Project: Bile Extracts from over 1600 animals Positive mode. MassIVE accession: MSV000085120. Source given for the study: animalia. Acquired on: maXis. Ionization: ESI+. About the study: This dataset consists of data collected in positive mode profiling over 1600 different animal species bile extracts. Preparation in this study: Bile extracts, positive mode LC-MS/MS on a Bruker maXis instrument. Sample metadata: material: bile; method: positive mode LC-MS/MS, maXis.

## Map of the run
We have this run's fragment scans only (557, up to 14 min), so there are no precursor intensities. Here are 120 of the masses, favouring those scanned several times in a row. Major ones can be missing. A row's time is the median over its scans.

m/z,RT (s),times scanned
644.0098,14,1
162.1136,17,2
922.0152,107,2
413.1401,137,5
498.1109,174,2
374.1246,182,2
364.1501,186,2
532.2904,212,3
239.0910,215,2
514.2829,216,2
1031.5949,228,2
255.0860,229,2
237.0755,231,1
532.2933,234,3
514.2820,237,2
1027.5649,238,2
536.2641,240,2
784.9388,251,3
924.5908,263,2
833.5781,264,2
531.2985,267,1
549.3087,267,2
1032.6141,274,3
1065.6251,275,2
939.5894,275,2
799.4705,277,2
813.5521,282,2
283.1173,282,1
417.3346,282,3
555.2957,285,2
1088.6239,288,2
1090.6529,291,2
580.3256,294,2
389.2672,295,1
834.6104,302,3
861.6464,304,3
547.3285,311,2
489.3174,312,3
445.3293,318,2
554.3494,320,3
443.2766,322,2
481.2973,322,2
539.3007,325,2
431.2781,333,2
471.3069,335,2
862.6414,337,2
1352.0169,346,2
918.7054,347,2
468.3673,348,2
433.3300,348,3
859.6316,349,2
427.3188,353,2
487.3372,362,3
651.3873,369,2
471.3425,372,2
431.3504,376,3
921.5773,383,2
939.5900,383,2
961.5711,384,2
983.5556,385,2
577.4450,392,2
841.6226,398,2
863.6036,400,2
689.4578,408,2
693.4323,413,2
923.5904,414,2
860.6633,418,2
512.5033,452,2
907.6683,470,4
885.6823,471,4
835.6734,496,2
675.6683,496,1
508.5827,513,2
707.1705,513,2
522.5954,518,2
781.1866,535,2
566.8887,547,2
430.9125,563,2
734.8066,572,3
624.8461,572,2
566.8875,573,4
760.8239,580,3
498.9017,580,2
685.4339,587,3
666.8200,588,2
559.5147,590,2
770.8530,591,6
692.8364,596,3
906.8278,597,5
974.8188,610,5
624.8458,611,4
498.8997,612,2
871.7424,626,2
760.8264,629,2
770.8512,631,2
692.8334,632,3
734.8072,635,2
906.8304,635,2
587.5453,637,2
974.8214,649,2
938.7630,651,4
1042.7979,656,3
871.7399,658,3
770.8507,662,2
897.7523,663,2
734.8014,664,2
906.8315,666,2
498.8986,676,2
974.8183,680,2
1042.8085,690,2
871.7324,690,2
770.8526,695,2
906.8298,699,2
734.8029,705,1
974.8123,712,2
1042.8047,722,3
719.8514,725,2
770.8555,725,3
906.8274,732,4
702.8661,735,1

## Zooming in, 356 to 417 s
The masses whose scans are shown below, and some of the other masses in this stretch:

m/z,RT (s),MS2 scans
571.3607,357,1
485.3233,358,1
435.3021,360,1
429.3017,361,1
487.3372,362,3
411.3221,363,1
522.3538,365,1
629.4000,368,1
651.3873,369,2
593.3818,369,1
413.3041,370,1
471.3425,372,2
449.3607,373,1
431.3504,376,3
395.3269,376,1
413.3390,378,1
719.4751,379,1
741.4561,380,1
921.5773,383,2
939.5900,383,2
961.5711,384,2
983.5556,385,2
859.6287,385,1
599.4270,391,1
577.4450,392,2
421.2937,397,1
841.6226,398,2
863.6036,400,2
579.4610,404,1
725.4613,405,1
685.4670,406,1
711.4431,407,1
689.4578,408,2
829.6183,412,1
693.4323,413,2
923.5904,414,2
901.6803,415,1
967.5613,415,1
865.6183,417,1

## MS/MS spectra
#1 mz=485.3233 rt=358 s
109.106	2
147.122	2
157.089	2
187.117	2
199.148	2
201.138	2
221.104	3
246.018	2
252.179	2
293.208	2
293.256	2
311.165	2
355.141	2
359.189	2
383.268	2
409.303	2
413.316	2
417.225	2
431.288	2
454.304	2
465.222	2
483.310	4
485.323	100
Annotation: Best ion formula, uncertain: C28H46NaO5+. A better scan would help confirm this.

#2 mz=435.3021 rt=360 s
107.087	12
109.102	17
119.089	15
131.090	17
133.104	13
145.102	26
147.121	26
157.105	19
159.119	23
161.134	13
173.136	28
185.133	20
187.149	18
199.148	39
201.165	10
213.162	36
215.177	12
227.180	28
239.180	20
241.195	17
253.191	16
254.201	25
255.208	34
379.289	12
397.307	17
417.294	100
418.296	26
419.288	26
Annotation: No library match. No formula scored well. Neutral losses: H2O to 417.294. Small ions: 107.087 C8H11+.

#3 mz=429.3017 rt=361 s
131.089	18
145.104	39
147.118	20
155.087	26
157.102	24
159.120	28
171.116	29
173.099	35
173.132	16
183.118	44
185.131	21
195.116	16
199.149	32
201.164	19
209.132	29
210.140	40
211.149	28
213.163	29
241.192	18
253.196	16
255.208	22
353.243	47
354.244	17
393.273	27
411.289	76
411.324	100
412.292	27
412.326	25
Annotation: Composition C27H41O4+; not identified further. Confidence 0.97. Class: Steroids and steroid derivatives. A better scan would help confirm this.
Peak formulas, by exact mass:
411.289 = C27H39O3+ (H2O lost)
253.196 = C19H25+
213.163 = C16H21+
211.149 = C16H19+
209.132 = C16H17+
201.164 = C15H21+
199.149 = C15H19+
195.116 = C15H15+
185.131 = C14H17+
183.118 = C14H15+
173.132 = C13H17+
173.099 = C12H13O+
171.116 = C13H15+
157.102 = C12H13+
155.087 = C12H11+
147.118 = C11H15+

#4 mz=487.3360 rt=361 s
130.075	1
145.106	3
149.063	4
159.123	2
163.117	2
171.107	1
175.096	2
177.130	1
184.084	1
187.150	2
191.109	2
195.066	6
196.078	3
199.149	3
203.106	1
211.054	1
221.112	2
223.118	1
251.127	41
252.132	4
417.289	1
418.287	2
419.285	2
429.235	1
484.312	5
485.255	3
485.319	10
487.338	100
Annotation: Best ion formula, uncertain: C28H48NaO5+. A better scan would help confirm this. Confidence 0.69.
Peak formulas, by exact mass:
487.338 = precursor
199.149 = C15H19+
195.066 = C10H11O4+
191.109 = C12H15O2+
187.150 = C14H19+
175.096 = C8H15O4+
Candidates for C28H48O5 [M+Na]+, with the chance of each:
14% 5-Thca, CC(C)CCCC(C)C1CCC2C3C(O)CC4(C(=O)O)CC(O)CCC4(C)C3CC(O)C12C
86% something else

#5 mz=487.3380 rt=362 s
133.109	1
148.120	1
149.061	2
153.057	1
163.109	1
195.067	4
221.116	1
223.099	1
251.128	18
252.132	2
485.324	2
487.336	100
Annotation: Best ion formula, uncertain: C28H48NaO5+. A better scan would help confirm this. Confidence 0.81.
Peak formulas, by exact mass:
487.336 = precursor
195.067 = C10H11O4+
149.061 = C9H9O2+
Candidates for C28H48O5 [M+Na]+, with the chance of each:
16% 5-Thca, CC(C)CCCC(C)C1CCC2C3C(O)CC4(C(=O)O)CC(O)CCC4(C)C3CC(O)C12C
3% CC(CCC(C)C1CCC2C3C(O)CC4CC(O)CCC4(C)C3CC(O)C12C)C(C)C(=O)O
81% something else

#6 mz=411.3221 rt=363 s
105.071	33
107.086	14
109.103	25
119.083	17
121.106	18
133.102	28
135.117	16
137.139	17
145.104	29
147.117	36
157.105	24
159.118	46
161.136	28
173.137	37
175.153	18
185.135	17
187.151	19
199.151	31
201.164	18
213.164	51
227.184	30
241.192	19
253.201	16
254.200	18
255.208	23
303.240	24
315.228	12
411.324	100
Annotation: Best ion formula, uncertain: C28H43O2+. Another ion of the same compound would help confirm this. Confidence 0.69.
Peak formulas, by exact mass:
411.324 = precursor
213.164 = C16H21+
201.164 = C15H21+
199.151 = C15H19+
187.151 = C14H19+
185.135 = C14H17+
159.118 = C12H15+
147.117 = C11H15+
135.117 = C10H15+
133.102 = C10H13+
109.103 = C8H13+
107.086 = C8H11+
105.071 = C8H9+

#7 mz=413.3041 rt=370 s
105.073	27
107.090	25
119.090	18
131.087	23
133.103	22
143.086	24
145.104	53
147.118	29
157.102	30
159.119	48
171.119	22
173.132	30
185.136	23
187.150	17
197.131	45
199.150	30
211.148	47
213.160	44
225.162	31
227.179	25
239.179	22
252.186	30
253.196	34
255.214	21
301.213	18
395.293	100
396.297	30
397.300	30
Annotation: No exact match. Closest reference: trihydroxycholestanoic acid, CC(CCCC(C)C1CCC2C3C(O)CC4CC(O)CCC4(C)C3CC(O)C12C)C(=O)O ([M+H-2H2O]+ 415.3207), shifted by -2.0157 (-H2). (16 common, 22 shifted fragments) Ion formula C27H41O3+. The link is tentative.
Peak formulas, by exact mass:
395.293 = C27H39O2+ (H2O lost)
255.214 = C19H27+
253.196 = C19H25+
239.179 = C18H23+
227.179 = C17H23+
211.148 = C16H19+
199.150 = C15H19+
197.131 = C15H17+
187.150 = C14H19+
173.132 = C13H17+
171.119 = C13H15+
159.119 = C12H15+
157.102 = C12H13+
147.118 = C11H15+
145.104 = C11H13+
143.086 = C11H11+
133.103 = C10H13+
131.087 = C10H11+

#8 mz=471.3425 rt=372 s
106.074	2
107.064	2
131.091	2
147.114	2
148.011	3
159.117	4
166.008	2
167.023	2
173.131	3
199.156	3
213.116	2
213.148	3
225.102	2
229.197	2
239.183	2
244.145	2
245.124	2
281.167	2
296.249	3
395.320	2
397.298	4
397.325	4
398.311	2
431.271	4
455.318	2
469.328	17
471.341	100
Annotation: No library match. Tentative formulas, best first: C25H47N2O6+ 0.20.

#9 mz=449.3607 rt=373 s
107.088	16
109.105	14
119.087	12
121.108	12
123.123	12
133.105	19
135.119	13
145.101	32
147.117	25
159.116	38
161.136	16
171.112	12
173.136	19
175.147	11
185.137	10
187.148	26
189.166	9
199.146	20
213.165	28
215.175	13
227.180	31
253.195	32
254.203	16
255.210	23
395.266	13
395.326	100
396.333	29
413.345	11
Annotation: Ion C28H49O4+, likely [M+H]+ of C28H48O4; structure open.

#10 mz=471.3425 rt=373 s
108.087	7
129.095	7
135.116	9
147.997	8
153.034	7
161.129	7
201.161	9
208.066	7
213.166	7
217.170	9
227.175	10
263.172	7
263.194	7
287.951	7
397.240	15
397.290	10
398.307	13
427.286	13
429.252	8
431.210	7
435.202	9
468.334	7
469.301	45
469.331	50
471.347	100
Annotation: Elutes with scan 9, and together they fit one molecule, C28H48O4, as [M+H]+ there and [M+Na]+ here. Going by this scan only: Best ion formula, uncertain: C30H47O4+. A better scan would help confirm this.

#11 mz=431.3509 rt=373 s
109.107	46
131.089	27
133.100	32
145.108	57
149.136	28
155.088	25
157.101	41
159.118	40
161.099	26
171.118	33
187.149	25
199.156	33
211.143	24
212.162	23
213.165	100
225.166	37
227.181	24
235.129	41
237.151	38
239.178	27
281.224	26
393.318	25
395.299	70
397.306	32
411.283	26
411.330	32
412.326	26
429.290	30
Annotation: Elutes with scan 9, and together they fit one molecule, C28H48O4, as [M+H]+ there and [M+H-H2O]+ here. The ion is then C28H47O3+.

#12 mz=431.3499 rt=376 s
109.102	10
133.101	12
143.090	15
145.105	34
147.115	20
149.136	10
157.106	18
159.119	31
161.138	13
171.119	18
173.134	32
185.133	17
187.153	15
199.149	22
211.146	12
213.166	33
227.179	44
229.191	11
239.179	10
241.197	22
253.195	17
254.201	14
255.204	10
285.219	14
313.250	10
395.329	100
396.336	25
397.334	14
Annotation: Elutes with scan 9, and together they fit one molecule, C28H48O4, as [M+H]+ there and [M+H-H2O]+ here. The ion is then C28H47O3+.
Peak formulas, by exact mass:
395.329 = C28H43O+ (2 H2O lost)
241.197 = C18H25+
227.179 = C17H23+
213.166 = C16H21+
199.149 = C15H19+
185.133 = C14H17+
173.134 = C13H17+
171.119 = C13H15+
159.119 = C12H15+
133.101 = C10H13+
109.102 = C8H13+

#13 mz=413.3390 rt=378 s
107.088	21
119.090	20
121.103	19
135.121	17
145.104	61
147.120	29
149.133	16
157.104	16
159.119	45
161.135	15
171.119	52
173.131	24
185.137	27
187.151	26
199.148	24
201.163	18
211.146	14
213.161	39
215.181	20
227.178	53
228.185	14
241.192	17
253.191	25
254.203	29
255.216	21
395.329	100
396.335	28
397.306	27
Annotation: Appears at about the same time as scan 9, and the two masses fit one molecule, C28H48O4, as [M+H]+ there and [M+H-2H2O]+ here. That would make the ion C28H45O2+.

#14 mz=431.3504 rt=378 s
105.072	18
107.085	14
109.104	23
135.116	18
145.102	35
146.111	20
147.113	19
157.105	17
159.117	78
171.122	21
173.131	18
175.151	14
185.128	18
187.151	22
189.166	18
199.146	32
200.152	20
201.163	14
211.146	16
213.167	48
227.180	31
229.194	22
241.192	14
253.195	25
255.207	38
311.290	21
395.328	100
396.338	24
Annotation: Comes out with scan 9, and together they fit one molecule, C28H48O4, as [M+H]+ there and [M+H-H2O]+ here. That would make the ion C28H47O3+.
Peak formulas, by exact mass:
395.328 = C28H43O+ (2 H2O lost)
229.194 = C17H25+
227.180 = C17H23+
213.167 = C16H21+
201.163 = C15H21+
189.166 = C14H21+
175.151 = C13H19+
173.131 = C13H17+
159.117 = C12H15+
145.102 = C11H13+
135.116 = C10H15+
107.085 = C8H11+
105.072 = C8H9+

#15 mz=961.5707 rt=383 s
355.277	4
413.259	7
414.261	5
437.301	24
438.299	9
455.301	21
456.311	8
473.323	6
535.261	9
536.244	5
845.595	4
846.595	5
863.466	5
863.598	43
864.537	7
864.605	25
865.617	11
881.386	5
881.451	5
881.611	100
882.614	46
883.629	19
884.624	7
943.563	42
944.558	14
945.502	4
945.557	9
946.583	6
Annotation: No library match. No formula scored well. Neutral losses: NH3 to 944.558, H2O to 943.563, H3PO4 to 863.598.

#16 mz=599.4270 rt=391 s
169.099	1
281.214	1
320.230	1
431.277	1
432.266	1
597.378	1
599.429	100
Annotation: Ion C35H60NaO6+, likely [M+Na]+ of C35H60O6; structure open. Confidence 0.87. Class: Steroids and steroid derivatives. Another ion of the same compound would help confirm this.
Peak formulas, by exact mass:
599.429 = precursor
281.214 = C17H29O3+

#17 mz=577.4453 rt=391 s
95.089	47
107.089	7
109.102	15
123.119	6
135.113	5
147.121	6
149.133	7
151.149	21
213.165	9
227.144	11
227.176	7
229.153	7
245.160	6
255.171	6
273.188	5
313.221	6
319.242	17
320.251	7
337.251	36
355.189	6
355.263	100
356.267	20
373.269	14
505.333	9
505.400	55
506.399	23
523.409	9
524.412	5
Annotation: Comes out with scan 16, and together they fit one molecule, C35H60O6, as [M+Na]+ there and [M+H]+ here. So this ion is probably C35H61O6+.

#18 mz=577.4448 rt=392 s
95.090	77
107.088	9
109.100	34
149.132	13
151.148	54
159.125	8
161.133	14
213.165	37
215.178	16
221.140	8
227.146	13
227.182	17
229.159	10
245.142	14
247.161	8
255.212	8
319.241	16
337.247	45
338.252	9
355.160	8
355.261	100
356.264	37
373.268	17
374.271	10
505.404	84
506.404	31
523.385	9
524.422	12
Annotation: Comes out with scan 16, and together they fit one molecule, C35H60O6, as [M+Na]+ there and [M+H]+ here. So this ion is probably C35H61O6+.
Peak formulas, by exact mass:
505.404 = C35H53O2+
255.212 = C19H27+
229.159 = C16H21O+
227.182 = C17H23+
227.146 = C16H19O+
215.178 = C16H23+
213.165 = C16H21+
161.133 = C12H17+
151.148 = C11H19+
149.132 = C11H17+
109.100 = C8H13+
Candidates for C35H60O6 [M+H]+, with the chance of each:
16% CCCCCCCCCC(=O)OC1CCC2(C)C(C1)CC(O)C1C2CC(O)C2(C)C(C(C)CCC(=O)OC)CCC12
6% CCCCCCCCCCC(=O)OC1CCC2(C)C(C1)CC(O)C1C2CC(O)C2(C)C(C(C)CCC(=O)O)CCC12
3% CCC(C)(C)OC(=O)CCC(C)C1CCC2C3C(O)CC4CC(OC(=O)C(C)(C)CC)CCC4(C)C3CC(O)C12C
3% CC(CCC(=O)OCCCCCCCCCC1CO1)C1CCC2C3C(O)CC4CC(O)CCC4(C)C3CC(O)C12C (in silico)
72% something else

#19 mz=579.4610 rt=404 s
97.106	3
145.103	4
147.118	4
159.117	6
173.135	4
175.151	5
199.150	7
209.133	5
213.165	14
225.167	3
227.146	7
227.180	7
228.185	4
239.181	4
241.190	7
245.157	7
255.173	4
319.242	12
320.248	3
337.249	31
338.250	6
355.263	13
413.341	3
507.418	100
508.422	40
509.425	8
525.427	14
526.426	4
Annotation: Best ion formula, uncertain: C35H63O6+. Confidence 0.56.
Peak formulas, by exact mass:
525.427 = C35H57O3+ (3 H2O lost)
507.418 = C35H55O2+
245.157 = C16H21O2+
227.180 = C17H23+
227.146 = C16H19O+
213.165 = C16H21+
209.133 = C16H17+
199.150 = C15H19+
175.151 = C13H19+
159.117 = C12H15+
147.118 = C11H15+

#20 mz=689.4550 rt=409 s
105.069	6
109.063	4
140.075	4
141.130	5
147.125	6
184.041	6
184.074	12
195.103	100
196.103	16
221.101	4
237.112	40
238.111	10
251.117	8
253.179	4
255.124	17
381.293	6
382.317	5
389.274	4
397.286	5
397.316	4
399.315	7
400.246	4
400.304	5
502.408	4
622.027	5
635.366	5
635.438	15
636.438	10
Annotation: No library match. No formula scored well. Small ions: 147.125 C5H15N4O+, 141.130 C9H17O+.

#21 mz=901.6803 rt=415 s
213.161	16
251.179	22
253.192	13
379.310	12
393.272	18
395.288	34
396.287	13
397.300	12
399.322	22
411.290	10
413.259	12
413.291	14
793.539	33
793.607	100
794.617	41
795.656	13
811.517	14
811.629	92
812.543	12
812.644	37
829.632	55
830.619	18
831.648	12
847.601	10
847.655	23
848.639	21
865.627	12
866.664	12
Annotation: Composition C54H93O10+; not identified further. A better scan would help confirm this. Confidence 0.90.
Peak formulas, by exact mass:
847.655 = C54H87O7+ (3 H2O lost)
795.656 = C51H87O6+
413.291 = C23H41O6+
413.259 = C22H37O7+
411.290 = C27H39O3+
397.300 = C23H41O5+
379.310 = C20H43O6+
251.179 = C19H23+

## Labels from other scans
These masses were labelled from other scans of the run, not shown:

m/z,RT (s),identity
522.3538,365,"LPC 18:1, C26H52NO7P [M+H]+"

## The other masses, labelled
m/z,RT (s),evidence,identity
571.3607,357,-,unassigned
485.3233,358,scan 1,tentatively C28H46NaO5+
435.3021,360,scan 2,unassigned
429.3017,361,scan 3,probably C27H41O4+
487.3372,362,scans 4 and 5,tentatively C28H48NaO5+
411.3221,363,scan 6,tentatively C28H43O2+
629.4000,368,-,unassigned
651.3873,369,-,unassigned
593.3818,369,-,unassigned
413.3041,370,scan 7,C27H41O3+
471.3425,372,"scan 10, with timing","tentatively C30H47O4+, though it may just be [M+Na]+ of the molecule that gives 449.3607 (C28H48O4)"
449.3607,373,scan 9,probably C28H48O4 [M+H]+
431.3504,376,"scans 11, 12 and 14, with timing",probably [M+H-H2O]+ of the molecule that gives 449.3607 (C28H48O4)
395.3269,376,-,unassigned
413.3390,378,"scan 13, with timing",probably [M+H-2H2O]+ of the molecule that gives 449.3607 (C28H48O4)
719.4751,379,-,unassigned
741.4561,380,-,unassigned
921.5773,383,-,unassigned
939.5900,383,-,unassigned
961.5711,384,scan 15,unassigned
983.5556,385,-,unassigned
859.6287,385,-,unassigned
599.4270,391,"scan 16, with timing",probably [M+Na]+ of the molecule that gives 577.4450 (C35H60O6)
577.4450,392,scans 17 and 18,probably C35H60O6 [M+H]+ (the spectrum may be mixed)
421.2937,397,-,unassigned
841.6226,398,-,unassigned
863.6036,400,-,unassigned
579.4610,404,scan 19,tentatively C35H63O6+
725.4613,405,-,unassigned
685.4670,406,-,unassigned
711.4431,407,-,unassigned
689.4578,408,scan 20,unassigned
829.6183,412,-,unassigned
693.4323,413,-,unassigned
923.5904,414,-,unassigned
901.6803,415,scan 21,probably C54H93O10+
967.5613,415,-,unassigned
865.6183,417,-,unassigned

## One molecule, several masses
- At 373 s, 3 masses probably come from one molecule, C28H48O4: 449.3607 [M+H]+, 431.3504 [M+H-H2O]+ and 413.3390 [M+H-2H2O]+.
- At 392 s, 2 masses probably come from one molecule, C35H60O6: 577.4450 [M+H]+ and 599.4270 [M+Na]+.